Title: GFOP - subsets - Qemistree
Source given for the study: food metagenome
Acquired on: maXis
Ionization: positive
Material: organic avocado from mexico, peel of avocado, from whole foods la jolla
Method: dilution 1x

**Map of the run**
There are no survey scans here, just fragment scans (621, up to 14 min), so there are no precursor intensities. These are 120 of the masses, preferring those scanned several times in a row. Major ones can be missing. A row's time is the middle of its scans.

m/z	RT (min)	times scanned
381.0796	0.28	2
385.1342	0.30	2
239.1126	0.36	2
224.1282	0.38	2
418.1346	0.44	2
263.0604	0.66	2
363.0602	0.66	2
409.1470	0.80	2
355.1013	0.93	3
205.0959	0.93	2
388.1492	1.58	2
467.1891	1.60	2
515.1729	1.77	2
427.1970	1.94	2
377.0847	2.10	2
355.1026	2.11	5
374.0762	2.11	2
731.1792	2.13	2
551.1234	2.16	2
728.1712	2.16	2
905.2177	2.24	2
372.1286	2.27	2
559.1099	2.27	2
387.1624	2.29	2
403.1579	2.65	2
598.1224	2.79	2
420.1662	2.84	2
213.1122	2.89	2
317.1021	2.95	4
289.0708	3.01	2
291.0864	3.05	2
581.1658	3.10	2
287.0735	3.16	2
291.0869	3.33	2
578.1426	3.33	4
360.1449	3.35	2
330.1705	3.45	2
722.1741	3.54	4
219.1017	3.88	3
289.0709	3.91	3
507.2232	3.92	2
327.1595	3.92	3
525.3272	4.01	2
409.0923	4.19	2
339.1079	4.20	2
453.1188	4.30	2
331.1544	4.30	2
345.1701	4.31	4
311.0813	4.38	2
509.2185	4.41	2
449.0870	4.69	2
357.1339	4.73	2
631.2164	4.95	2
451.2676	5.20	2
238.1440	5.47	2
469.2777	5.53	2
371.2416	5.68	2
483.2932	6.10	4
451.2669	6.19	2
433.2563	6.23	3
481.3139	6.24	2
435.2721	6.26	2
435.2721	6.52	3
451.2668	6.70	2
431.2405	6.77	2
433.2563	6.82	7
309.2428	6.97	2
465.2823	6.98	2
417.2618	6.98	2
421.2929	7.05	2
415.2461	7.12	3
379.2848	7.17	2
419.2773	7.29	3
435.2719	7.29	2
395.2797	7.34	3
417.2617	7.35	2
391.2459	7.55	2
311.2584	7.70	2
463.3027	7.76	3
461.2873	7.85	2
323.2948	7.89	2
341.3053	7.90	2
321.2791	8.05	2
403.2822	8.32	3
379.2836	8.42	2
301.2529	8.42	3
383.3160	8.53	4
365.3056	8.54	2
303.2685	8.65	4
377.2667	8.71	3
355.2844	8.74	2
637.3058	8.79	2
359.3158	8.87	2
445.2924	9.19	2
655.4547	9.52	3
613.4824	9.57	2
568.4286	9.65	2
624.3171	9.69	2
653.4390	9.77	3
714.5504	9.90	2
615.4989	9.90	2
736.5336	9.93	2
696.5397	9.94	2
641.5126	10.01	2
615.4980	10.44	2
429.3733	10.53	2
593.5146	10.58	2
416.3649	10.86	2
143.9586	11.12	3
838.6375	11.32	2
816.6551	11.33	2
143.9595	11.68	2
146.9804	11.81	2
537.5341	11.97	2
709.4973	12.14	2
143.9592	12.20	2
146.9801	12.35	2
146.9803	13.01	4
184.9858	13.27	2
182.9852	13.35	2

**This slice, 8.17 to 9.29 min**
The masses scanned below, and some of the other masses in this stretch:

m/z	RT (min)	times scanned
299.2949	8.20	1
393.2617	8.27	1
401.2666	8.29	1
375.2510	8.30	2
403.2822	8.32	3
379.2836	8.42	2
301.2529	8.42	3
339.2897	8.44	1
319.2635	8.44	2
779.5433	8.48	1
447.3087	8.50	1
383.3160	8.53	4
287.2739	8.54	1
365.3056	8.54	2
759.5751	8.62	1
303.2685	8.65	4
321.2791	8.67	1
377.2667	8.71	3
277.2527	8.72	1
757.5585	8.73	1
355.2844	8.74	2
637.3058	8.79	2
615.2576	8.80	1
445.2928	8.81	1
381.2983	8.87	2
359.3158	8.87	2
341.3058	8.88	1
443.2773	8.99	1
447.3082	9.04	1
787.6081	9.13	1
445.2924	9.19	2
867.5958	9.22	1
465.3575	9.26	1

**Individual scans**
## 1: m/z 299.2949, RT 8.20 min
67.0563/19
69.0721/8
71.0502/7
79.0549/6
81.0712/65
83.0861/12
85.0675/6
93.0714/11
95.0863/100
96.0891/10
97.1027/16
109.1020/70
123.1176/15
C19H39O2+; most likely C19H38O2 as [M+H]+. No structure assigned. This scan alone may not settle the call.
Fragment ions: 71.0502 C4H7O+ | 79.0549 C6H7+ | 83.0861 C6H11+ | 95.0863 C7H11+ | 109.1020 C8H13+ | 123.1176 C9H15+
Possible structures for C19H38O2 [M+H]+ (probability): 10-hydroxynonadecan-2-one, CCCCCCCCCC(O)CCCCCCCC(C)=O (0.10) | 11-hydroxynonadecan-2-one, CCCCCCCCC(O)CCCCCCCCC(C)=O (0.03) | something else (0.87)

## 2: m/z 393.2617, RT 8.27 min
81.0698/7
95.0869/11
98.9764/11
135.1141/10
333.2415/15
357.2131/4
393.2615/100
Best ion formula, uncertain: C21H38NaO5+.
Fragment ions: 81.0698 C6H9+ | 333.2415 C19H34NaO3+ (C2H4O2 lost) | 393.2615 precursor
Possible structures for C21H38O5 [M+Na]+ (probability): 1,4r-diacetoxy-2r-hydroxy-n-heptadeca-16-ene, C=CCCCCCCCCCCCC(CC(O)COC(C)=O)OC(C)=O (0.17) | 1,2r-diacetoxy-4r-hydroxy-n-heptadeca-16-ene, C=CCCCCCCCCCCCC(O)CC(COC(C)=O)OC(C)=O (0.05) | CCCCCCCCCCCCCCC1C(=O)OC(CO)C1OC(C)=O (0.04) | something else (0.74)

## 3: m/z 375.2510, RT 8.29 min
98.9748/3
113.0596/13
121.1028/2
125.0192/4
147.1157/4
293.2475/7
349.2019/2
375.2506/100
Best ion formula, uncertain: C21H36NaO4+. This scan alone may not settle the call.
Fragment ions: 113.0596 C6H9O2+ | 293.2475 C19H33O2+ (C2H3NaO2 lost) | 375.2506 precursor

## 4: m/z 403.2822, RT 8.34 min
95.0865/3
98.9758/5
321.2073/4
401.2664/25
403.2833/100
Best ion formula, uncertain: C23H40NaO4+.

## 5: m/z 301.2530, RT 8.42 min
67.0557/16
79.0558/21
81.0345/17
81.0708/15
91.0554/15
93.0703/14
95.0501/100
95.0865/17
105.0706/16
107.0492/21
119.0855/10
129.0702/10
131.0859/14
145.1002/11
Best ion formula, uncertain: C21H33O+. This ion alone may not settle the call.
Fragment ions: 81.0345 C5H5O+ | 81.0708 C6H9+ | 91.0554 C7H7+ | 93.0703 C7H9+ | 95.0501 C6H7O+ | 95.0865 C7H11+ | 105.0706 C8H9+ | 107.0492 C7H7O+ | 119.0855 C9H11+ | 129.0702 C10H9+ | 131.0859 C10H11+

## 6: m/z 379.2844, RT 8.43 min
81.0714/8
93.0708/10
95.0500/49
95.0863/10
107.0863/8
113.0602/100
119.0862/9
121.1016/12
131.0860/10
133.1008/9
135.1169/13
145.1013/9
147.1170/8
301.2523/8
C23H39O4+; most likely C23H38O4 as [M+H]+. No structure assigned.
Fragment ions: 93.0708 C7H9+ | 95.0500 C6H7O+ | 95.0863 C7H11+ | 107.0863 C8H11+ | 113.0602 C6H9O2+ | 119.0862 C9H11+ | 121.1016 C9H13+ | 131.0860 C10H11+ | 133.1008 C10H13+ | 135.1169 C10H15+ | 145.1013 C11H13+ | 147.1170 C11H15+ | 301.2523 C21H33O+ (C2H6O3 lost)
Possible structures for C23H38O4 [M+H]+ (probability): Persenone A, CCCCCC=CCC=CCCCCCC=CC(=O)CC(O)COC(C)=O (0.49) | something else (0.51)

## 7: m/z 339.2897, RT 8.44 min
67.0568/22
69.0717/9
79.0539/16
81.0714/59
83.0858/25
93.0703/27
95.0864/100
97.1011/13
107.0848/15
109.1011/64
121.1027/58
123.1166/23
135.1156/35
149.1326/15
C21H39O3+; most likely C21H40O4 as [M+H-H2O]+. No structure assigned. Likely class: Glycerolipids.
Fragment ions: 79.0539 C6H7+ | 83.0858 C6H11+ | 93.0703 C7H9+ | 95.0864 C7H11+ | 97.1011 C7H13+ | 107.0848 C8H11+ | 109.1011 C8H13+ | 123.1166 C9H15+ | 149.1326 C11H17+

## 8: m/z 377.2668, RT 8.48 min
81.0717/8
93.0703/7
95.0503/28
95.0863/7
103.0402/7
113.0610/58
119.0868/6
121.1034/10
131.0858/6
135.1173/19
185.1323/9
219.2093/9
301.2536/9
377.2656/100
Low-mass fragments fit 135.1173 C10H15+, 131.0858 C10H11+, 93.0703 C7H9+. No formula scored well. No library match.

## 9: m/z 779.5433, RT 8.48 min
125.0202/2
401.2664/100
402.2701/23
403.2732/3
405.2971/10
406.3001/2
Comes out with scan 6, and the two masses fit one molecule, C23H38O4, as [M+H]+ there and [2M+Na]+ here. So this ion is probably C46H76NaO8+.
Fragment ions: 401.2664 C23H38NaO4+ | 405.2971 C23H42NaO4+

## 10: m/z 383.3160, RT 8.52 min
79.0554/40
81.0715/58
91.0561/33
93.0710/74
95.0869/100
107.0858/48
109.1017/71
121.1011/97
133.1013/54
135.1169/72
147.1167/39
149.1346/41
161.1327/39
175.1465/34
C23H43O4+; most likely C23H42O4 as [M+H]+. No structure assigned.
Fragment ions: 107.0858 C8H11+ | 109.1017 C8H13+ | 121.1011 C9H13+ | 133.1013 C10H13+ | 135.1169 C10H15+ | 147.1167 C11H15+ | 161.1327 C12H17+

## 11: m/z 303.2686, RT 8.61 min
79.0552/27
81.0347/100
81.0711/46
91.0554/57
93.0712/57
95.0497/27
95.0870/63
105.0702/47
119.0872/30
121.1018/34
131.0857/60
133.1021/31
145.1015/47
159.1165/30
The ion is C21H35O+.
Fragment ions: 79.0552 C6H7+ | 95.0497 C6H7O+ | 105.0702 C8H9+ | 121.1018 C9H13+ | 131.0857 C10H11+ | 133.1021 C10H13+ | 145.1015 C11H13+ | 159.1165 C12H15+
Possible structures for C21H34O [M+H]+ (probability): 2-[(8Z,11Z)-heptadeca-8,11-dienyl]furan, CCCCCC=CCC=CCCCCCCCc1ccco1 (0.11) | something else (0.89)

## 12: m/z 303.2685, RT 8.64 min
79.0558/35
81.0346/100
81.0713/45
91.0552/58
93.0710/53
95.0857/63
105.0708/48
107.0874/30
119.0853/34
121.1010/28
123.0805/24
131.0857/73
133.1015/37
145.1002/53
The ion is C21H35O+. This ion alone may not settle the call.
Fragment ions: 81.0346 C5H5O+ | 91.0552 C7H7+ | 93.0710 C7H9+ | 95.0857 C7H11+ | 105.0708 C8H9+ | 119.0853 C9H11+ | 121.1010 C9H13+ | 123.0805 C8H11O+ | 131.0857 C10H11+ | 133.1015 C10H13+

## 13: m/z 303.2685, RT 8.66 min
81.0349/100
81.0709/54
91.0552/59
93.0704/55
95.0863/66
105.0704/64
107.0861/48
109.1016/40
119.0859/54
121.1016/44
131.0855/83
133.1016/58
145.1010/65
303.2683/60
The ion is C21H35O+.
Fragment ions: 81.0709 C6H9+ | 91.0552 C7H7+ | 93.0704 C7H9+ | 95.0863 C7H11+ | 105.0704 C8H9+ | 107.0861 C8H11+ | 109.1016 C8H13+ | 119.0859 C9H11+ | 121.1016 C9H13+ | 131.0855 C10H11+ | 133.1016 C10H13+ | 145.1010 C11H13+ | 303.2683 precursor
Possible structures for C21H34O [M+H]+ (probability): 2-[(8Z,11Z)-heptadeca-8,11-dienyl]furan, CCCCCC=CCC=CCCCCCCCc1ccco1 (0.11) | something else (0.89)

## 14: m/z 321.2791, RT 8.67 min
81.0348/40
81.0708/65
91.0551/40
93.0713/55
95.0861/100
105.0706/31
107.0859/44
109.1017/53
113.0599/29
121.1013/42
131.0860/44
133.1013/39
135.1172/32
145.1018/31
Tentatively the lipid FA 21:3 (C21H36O2, [M+H]+).
Fragment ions: 81.0708 C6H9+ | 91.0551 C7H7+ | 95.0861 C7H11+ | 105.0706 C8H9+ | 107.0859 C8H11+ | 109.1017 C8H13+ | 113.0599 C6H9O2+ | 121.1013 C9H13+ | 131.0860 C10H11+ | 133.1013 C10H13+ | 135.1172 C10H15+ | 145.1018 C11H13+

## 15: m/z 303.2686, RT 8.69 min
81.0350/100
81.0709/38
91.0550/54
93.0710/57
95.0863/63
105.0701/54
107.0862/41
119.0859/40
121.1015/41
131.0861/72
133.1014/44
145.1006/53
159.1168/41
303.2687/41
Comes out with scan 14, and together they fit one molecule, C21H36O2, as [M+H]+ there and [M+H-H2O]+ here. That would make the ion C21H35O+.
Fragment ions: 81.0709 C6H9+ | 91.0550 C7H7+ | 95.0863 C7H11+ | 105.0701 C8H9+ | 107.0862 C8H11+ | 119.0859 C9H11+ | 121.1015 C9H13+ | 131.0861 C10H11+ | 133.1014 C10H13+ | 145.1006 C11H13+ | 159.1168 C12H15+ | 303.2687 precursor
Possible structures for C21H34O [M+H]+ (probability): 2-[(8Z,11Z)-heptadeca-8,11-dienyl]furan, CCCCCC=CCC=CCCCCCCCc1ccco1 (0.11) | something else (0.89)

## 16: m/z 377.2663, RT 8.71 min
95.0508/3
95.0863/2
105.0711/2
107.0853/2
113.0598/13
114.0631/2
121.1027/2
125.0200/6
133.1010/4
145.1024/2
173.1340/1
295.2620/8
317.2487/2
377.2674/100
C21H38NaO4+; most likely C21H38O4 as [M+Na]+. No structure assigned. This scan alone may not settle the call.
Fragment ions: 95.0863 C7H11+ | 107.0853 C8H11+ | 113.0598 C6H9O2+ | 133.1010 C10H13+ | 145.1024 C11H13+ | 295.2620 C17H36NaO2+ (C4H2O2 lost) | 317.2487 C21H33O2+ | 377.2674 precursor

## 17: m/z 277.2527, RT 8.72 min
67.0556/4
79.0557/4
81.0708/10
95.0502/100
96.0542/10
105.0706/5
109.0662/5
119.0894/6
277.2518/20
The ion is C19H33O+. This ion alone may not settle the call.
Fragment ions: 81.0708 C6H9+ | 95.0502 C6H7O+ | 105.0706 C8H9+ | 277.2518 precursor

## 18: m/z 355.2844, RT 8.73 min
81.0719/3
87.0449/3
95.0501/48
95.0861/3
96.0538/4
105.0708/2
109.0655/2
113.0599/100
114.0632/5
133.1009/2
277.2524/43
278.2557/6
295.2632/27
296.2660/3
Appears at about the same time as scan 16, and together they fit one molecule, C21H38O4, as [M+Na]+ there and [M+H]+ here. That would make the ion C21H39O4+.
Fragment ions: 95.0501 C6H7O+ | 113.0599 C6H9O2+ | 277.2524 C19H33O+ (C2H6O3 lost) | 295.2632 C19H35O2+ (C2H4O2 lost)
Possible structures for C21H38O4 [M+H]+ (probability): Persenone B, CCCCCCCCCCCCCC=CC(=O)CC(O)COC(C)=O (0.38) | [(2R,3R,4R)-2-methyl-5-oxo-4-tetradecyloxolan-3-yl] acetate, CCCCCCCCCCCCCCC1C(=O)OC(C)C1OC(C)=O (0.04) | 7-(2-hydroxytetradecyl)-2,6-dioxabicyclo[3.3.1]nonan-3-one, CCCCCCCCCCCCC(O)CC1CC2CC(CC(=O)O2)O1 (0.03) | something else (0.55)

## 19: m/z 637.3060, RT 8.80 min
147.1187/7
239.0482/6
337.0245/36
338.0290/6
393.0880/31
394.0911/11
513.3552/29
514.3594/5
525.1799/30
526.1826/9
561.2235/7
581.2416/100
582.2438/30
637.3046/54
Best ion formula, uncertain: C33H51O8P2+.

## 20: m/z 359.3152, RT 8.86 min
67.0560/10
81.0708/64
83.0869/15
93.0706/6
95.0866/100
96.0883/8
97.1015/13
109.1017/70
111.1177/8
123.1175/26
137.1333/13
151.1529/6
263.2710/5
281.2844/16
Best ion formula, uncertain: C21H43O4+. This scan alone may not settle the call.
Fragment ions: 81.0708 C6H9+ | 93.0706 C7H9+ | 95.0866 C7H11+ | 97.1015 C7H13+ | 109.1017 C8H13+ | 111.1177 C8H15+ | 123.1175 C9H15+ | 137.1333 C10H17+ | 281.2844 C19H37O+ (C2H6O3 lost)

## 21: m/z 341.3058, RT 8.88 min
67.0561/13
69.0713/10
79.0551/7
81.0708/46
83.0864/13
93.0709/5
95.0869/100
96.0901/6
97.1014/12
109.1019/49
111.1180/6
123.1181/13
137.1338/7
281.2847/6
Best ion formula, uncertain: C21H41O3+. This ion alone may not settle the call.

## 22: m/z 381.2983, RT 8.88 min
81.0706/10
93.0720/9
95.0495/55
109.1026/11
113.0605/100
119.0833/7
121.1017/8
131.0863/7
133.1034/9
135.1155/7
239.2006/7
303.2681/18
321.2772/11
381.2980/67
C21H42NaO4+; most likely C21H42O4 as [M+Na]+. No structure assigned. This ion alone may not settle the call.
Fragment ions: 81.0706 C6H9+ | 95.0495 C6H7O+ | 113.0605 C6H9O2+ | 121.1017 C9H13+ | 131.0863 C10H11+ | 239.2006 C15H27O2+ | 303.2681 C21H35O+ | 321.2772 C19H38NaO2+ (C2H4O2 lost) | 381.2980 precursor

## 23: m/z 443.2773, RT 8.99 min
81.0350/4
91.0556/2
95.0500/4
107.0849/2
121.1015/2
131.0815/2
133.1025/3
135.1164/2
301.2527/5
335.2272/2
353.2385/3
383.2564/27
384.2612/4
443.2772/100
C25H40NaO5+; most likely C25H40O5 as [M+Na]+. No structure assigned.
Fragment ions: 95.0500 C6H7O+ | 107.0849 C8H11+ | 121.1015 C9H13+ | 135.1164 C10H15+ | 301.2527 C21H33O+ | 383.2564 C23H36NaO3+ (C2H4O2 lost) | 443.2772 precursor

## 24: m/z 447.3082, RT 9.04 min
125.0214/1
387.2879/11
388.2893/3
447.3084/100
The ion is C25H44NaO5+. Likely class: Prenol lipids.
Fragment ions: 125.0214 C4H6NaO3+ | 387.2879 C23H40NaO3+ (C2H4O2 lost) | 447.3084 precursor

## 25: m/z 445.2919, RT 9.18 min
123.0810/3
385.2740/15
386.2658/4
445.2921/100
C25H42NaO5+; most likely C25H42O5 as [M+Na]+. No structure assigned. This scan alone may not settle the call.
Fragment ions: 123.0810 C8H11O+ | 385.2740 C25H37O3+ | 445.2921 precursor

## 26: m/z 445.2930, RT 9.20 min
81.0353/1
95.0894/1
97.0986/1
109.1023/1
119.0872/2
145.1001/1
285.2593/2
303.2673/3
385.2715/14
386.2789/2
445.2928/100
C25H42NaO5+; most likely C25H42O5 as [M+Na]+. No structure assigned.
Fragment ions: 109.1023 C8H13+ | 303.2673 C19H36NaO+ | 385.2715 C23H38NaO3+ (C2H4O2 lost) | 386.2789 C23H39NaO3+• | 445.2928 precursor

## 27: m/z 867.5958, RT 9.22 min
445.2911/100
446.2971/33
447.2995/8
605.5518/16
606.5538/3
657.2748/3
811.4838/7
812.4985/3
Elutes with scan 25, and the two masses fit one molecule, C25H42O5, as [M+Na]+ there and [2M+Na]+ here. So this ion is probably C50H84NaO10+.
Fragment ions: 445.2911 C34H37+ | 605.5518 C39H73O4+

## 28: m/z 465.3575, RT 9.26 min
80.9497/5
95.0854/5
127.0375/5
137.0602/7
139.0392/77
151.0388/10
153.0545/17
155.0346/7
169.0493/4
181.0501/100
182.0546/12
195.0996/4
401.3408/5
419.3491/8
C28H49O5+; most likely C28H48O5 as [M+H]+. No structure assigned.
Fragment ions: 95.0854 C7H11+ | 137.0602 C8H9O2+ | 139.0392 C7H7O3+ | 151.0388 C8H7O3+ | 153.0545 C8H9O3+ | 155.0346 C7H7O4+ | 169.0493 C8H9O4+ | 181.0501 C9H9O4+

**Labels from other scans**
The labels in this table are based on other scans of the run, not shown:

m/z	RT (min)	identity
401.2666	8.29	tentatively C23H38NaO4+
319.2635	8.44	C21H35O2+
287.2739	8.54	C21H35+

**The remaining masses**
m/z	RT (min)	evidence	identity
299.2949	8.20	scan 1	probably C19H38O2 [M+H]+
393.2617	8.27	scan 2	tentatively C21H38NaO5+
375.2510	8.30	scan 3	tentatively C21H36NaO4+
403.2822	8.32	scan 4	tentatively C23H40NaO4+
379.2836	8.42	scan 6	probably C23H38O4 [M+H]+
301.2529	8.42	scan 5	tentatively C21H33O+
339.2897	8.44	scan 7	probably C21H40O4 [M+H-H2O]+
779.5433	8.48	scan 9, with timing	probably [2M+Na]+ of the molecule that gives 379.2836 (C23H38O4)
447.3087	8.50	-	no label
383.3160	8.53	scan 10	probably C23H42O4 [M+H]+
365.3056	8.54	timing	probably [M+H-H2O]+ of the molecule that gives 383.3160 (C23H42O4)
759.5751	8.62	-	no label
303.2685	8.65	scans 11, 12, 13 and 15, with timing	probably [M+H-H2O]+ of the molecule that gives 321.2791 (tentatively FA 21:3)
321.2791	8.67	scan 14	tentatively FA 21:3, C21H36O2 [M+H]+
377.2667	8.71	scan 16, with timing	probably [M+Na]+ of the molecule that gives 355.2844 (C21H38O4)
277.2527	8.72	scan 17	probably C19H33O+
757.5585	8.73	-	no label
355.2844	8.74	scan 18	probably C21H38O4 [M+H]+
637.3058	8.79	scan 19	tentatively C33H51O8P2+
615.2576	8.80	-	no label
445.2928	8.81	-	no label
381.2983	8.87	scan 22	probably C21H42O4 [M+Na]+
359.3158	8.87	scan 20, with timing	probably [M+H]+ of the molecule that gives 381.2983 (C21H42O4)
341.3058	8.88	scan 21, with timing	probably [M+H-H2O]+ of the molecule that gives 381.2983 (C21H42O4)
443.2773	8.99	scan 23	probably C25H40O5 [M+Na]+
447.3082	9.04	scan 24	C25H44NaO5+
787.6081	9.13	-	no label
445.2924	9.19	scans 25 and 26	probably C25H42O5 [M+Na]+
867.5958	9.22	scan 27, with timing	probably [2M+Na]+ of the molecule that gives 445.2924 (C25H42O5)
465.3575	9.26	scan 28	probably C28H48O5 [M+H]+

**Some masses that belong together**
- At 8.42 min, 2 masses probably come from one molecule, C23H38O4: 379.2836 [M+H]+ and 779.5433 [2M+Na]+.
- At 8.53 min, 2 masses probably come from one molecule, C23H42O4: 383.3160 [M+H]+ and 365.3056 [M+H-H2O]+.
- At 8.67 min, 2 masses probably come from one molecule, tentatively FA 21:3 (C21H36O2): 321.2791 [M+H]+ and 303.2685 [M+H-H2O]+.
- At 8.74 min, 2 masses probably come from one molecule, C21H38O4: 355.2844 [M+H]+ and 377.2667 [M+Na]+.
- At 8.87 min, 3 masses probably come from one molecule, C21H42O4: 381.2983 [M+Na]+, 359.3158 [M+H]+ and 341.3058 [M+H-H2O]+.
- At 9.19 min, 2 masses probably come from one molecule, C25H42O5: 445.2924 [M+Na]+ and 867.5958 [2M+Na]+.